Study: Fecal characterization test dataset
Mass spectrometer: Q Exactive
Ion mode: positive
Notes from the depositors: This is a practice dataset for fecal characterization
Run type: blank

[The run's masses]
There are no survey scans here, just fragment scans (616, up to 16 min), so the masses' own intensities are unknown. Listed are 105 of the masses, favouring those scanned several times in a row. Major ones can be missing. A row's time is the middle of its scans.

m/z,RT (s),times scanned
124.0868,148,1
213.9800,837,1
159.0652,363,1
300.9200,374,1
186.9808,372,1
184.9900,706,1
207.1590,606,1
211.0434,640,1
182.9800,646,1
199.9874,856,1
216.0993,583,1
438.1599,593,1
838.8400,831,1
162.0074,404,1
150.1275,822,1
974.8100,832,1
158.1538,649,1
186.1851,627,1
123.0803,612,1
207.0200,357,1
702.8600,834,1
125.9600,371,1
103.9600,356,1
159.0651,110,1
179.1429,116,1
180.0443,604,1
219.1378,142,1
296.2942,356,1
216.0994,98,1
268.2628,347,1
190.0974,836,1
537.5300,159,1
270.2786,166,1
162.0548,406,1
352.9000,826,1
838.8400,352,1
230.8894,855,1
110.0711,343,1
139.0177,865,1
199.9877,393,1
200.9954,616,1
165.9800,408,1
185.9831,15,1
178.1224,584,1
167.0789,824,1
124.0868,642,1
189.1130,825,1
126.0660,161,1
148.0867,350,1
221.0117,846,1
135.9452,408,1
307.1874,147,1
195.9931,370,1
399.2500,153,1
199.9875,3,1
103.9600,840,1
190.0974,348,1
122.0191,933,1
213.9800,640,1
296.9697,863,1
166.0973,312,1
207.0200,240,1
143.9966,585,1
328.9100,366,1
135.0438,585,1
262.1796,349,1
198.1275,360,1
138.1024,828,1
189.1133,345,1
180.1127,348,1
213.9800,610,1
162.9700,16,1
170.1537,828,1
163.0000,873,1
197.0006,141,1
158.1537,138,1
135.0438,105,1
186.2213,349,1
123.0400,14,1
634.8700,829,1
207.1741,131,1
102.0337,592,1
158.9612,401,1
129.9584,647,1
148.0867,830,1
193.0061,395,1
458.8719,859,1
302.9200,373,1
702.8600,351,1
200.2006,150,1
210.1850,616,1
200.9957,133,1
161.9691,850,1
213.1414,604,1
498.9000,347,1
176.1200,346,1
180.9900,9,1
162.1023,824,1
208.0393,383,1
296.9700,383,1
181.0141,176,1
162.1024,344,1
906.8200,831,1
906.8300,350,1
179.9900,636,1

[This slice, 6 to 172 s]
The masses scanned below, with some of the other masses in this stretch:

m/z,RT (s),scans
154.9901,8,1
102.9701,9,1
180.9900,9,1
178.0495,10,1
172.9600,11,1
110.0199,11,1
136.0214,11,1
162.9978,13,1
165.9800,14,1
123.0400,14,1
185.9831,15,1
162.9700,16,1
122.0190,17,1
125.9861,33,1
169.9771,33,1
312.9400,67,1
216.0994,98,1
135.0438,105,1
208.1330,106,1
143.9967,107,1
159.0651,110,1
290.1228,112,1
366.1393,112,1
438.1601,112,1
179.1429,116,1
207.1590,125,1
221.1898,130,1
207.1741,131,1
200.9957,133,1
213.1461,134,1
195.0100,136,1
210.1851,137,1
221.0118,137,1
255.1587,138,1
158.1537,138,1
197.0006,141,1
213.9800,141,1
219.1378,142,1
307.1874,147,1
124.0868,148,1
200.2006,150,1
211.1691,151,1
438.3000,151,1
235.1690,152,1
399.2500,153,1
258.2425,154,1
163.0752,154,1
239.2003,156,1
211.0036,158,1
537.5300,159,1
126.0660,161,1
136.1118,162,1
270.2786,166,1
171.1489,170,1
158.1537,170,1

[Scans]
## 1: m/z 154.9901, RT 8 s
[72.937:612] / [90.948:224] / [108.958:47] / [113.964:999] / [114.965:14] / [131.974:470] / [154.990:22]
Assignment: Likely inorganic or metal-containing ion. Confidence 0.80.

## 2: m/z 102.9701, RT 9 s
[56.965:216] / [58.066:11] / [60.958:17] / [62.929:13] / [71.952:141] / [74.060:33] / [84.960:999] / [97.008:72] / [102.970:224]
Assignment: Likely inorganic or metal-containing ion. Confidence 0.80.

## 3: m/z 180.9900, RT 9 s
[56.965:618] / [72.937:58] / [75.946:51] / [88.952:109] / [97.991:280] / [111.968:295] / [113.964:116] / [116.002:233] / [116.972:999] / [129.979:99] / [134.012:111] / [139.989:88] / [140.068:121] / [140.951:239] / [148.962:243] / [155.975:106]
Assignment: Likely inorganic or metal-containing ion. Confidence 0.80.

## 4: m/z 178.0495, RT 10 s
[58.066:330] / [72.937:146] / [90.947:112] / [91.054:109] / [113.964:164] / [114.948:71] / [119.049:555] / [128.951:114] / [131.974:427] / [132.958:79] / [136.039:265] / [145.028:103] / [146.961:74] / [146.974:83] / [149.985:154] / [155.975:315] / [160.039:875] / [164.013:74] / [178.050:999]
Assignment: Likely formula C9H7NO3 ([M+H]+, ion C9H8NO3+).

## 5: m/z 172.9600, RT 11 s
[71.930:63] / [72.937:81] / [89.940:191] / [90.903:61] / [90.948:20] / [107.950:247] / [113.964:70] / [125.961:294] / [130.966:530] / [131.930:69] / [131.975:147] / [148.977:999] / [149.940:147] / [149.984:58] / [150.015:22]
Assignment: Likely inorganic or metal-containing ion. Confidence 0.80.

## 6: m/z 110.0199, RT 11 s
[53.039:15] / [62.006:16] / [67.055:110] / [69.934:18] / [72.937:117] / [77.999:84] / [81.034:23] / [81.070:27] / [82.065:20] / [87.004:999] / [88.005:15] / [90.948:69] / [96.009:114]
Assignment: Likely inorganic or metal-containing ion. This scan alone may not settle the call. Confidence 0.90.

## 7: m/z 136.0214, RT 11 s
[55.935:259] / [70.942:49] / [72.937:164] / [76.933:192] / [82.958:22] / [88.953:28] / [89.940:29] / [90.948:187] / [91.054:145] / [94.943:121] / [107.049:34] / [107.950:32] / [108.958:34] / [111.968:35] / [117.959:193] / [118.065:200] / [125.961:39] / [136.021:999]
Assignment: Likely inorganic or metal-containing ion. This scan alone may not settle the call. Confidence 0.78.

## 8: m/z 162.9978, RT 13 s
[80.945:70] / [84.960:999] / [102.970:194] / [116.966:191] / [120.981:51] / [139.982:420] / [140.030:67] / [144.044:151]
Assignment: Likely inorganic or metal-containing ion. Confidence 0.80.

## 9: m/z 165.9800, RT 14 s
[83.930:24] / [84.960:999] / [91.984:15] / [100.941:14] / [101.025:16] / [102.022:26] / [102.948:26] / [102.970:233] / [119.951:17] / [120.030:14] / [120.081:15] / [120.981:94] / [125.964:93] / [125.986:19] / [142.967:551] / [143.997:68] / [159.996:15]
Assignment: Likely inorganic or metal-containing ion. Confidence 0.80.

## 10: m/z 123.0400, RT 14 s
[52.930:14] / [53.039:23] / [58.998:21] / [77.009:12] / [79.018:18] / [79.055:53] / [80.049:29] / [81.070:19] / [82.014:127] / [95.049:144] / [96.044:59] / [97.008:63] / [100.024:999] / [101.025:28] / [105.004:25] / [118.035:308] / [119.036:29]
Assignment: Probably not a sample metabolite as such: magnesium adduct ion, MgC4H7N2O+. Confidence 0.92.

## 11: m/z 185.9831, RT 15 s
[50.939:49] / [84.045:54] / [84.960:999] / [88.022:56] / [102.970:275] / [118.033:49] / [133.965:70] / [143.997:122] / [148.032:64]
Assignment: Likely inorganic or metal-containing ion. Confidence 0.80.

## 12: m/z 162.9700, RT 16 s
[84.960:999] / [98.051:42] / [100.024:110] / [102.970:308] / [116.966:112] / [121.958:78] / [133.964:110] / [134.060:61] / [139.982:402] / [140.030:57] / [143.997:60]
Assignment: Likely inorganic or metal-containing ion. Confidence 0.80.

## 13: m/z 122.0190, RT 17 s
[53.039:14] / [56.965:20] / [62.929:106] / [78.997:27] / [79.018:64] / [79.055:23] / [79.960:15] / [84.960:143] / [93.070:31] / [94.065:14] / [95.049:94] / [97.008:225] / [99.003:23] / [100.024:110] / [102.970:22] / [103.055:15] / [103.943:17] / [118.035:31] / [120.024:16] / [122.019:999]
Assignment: Formula: undetermined. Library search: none.

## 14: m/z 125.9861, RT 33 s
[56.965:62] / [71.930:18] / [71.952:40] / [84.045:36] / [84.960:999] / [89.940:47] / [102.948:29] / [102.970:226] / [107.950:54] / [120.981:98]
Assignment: Probably not a sample metabolite as such: calcium adduct ion, CaC3H4NO2+. Confidence 0.65.

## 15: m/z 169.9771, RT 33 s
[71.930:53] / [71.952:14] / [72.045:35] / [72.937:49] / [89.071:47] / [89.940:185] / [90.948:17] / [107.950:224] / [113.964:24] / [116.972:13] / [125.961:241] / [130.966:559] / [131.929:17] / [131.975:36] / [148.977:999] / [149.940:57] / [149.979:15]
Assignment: Likely inorganic or metal-containing ion. Confidence 0.80.

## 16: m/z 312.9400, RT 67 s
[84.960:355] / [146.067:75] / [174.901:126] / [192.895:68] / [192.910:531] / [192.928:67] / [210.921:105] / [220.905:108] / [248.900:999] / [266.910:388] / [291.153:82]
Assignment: Likely inorganic or metal-containing ion. Confidence 0.80.

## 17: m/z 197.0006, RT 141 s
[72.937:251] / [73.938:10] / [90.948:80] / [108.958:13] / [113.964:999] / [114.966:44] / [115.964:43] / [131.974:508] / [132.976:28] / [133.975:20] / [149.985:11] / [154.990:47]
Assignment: Likely inorganic or metal-containing ion. Confidence 0.80.

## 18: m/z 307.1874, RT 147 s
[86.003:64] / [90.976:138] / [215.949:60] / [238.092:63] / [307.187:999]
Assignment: Tentative composition C16H28NaO4+. This ion alone may not settle the call.

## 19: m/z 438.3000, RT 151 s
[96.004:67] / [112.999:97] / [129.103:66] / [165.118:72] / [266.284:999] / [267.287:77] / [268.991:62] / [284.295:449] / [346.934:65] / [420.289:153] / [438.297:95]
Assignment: Likely the lipid LPE O-16:1 (C21H44NO6P, [M+H]+). Confidence 0.90.
Annotated peaks:
  112.999: CH6O4P+
  266.284: C18H36N+
  284.295: C18H38NO+
  438.297: C21H45NO6P+ precursor

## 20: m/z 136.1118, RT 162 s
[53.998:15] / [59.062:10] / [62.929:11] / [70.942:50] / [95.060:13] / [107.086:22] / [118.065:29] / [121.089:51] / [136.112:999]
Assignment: Ion formula C9H14N+; adduct and structure open.

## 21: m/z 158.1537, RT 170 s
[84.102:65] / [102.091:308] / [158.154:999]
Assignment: Likely formula C9H19NO ([M+H]+, ion C9H20NO+). This scan alone may not settle the call. Confidence 0.91.
Annotated peaks:
  102.091: C5H12NO+
  158.154: C9H20NO+ precursor

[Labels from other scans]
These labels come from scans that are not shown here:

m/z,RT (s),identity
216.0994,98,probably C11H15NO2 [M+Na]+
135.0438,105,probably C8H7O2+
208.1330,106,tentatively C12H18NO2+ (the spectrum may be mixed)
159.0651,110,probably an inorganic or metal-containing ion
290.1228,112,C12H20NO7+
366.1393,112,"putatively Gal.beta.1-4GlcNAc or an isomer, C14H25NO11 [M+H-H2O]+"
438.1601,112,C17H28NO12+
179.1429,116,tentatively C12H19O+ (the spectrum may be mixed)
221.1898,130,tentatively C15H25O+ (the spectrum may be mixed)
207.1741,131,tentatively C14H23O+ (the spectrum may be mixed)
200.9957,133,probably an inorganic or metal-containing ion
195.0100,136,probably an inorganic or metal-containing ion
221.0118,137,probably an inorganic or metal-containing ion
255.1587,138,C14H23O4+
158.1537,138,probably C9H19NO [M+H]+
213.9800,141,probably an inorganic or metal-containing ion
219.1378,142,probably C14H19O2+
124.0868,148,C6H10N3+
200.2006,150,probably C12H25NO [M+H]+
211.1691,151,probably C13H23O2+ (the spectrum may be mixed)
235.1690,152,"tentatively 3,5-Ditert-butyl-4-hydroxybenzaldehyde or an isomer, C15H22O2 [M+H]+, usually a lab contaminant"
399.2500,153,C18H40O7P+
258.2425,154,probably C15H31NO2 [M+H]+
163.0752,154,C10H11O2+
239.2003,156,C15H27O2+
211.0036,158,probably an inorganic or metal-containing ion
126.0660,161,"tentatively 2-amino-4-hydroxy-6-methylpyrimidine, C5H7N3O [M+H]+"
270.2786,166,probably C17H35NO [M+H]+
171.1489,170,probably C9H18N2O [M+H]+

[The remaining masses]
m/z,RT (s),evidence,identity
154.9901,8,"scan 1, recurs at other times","probably an inorganic or metal-containing ion (perhaps background, or a peak's tail)"
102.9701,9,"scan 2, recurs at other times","probably an inorganic or metal-containing ion (perhaps background, or a peak's tail)"
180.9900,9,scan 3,probably an inorganic or metal-containing ion
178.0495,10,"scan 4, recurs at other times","probably C9H7NO3 [M+H]+ (perhaps background, or a peak's tail)"
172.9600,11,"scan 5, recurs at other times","probably an inorganic or metal-containing ion (perhaps background, or a peak's tail)"
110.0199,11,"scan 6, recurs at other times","probably an inorganic or metal-containing ion (perhaps background, or a peak's tail)"
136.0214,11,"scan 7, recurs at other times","probably an inorganic or metal-containing ion (perhaps background, or a peak's tail)"
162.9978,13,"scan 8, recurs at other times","probably an inorganic or metal-containing ion (perhaps background, or a peak's tail)"
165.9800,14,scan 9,probably an inorganic or metal-containing ion
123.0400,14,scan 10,probably a magnesium adduct ion
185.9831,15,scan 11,probably an inorganic or metal-containing ion
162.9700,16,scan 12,probably an inorganic or metal-containing ion
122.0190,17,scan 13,no label
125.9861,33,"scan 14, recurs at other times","probably a calcium adduct ion (perhaps background, or a peak's tail)"
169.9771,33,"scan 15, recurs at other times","probably an inorganic or metal-containing ion (perhaps background, or a peak's tail)"
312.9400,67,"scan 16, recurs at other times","probably an inorganic or metal-containing ion (perhaps background, or a peak's tail)"
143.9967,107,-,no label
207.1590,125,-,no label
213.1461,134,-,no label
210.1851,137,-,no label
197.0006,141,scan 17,probably an inorganic or metal-containing ion
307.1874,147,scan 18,tentatively C16H28NaO4+
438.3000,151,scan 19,"likely LPE O-16:1, C21H44NO6P [M+H]+"
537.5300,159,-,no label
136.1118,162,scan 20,probably C9H14N+
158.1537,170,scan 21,probably C9H19NO [M+H]+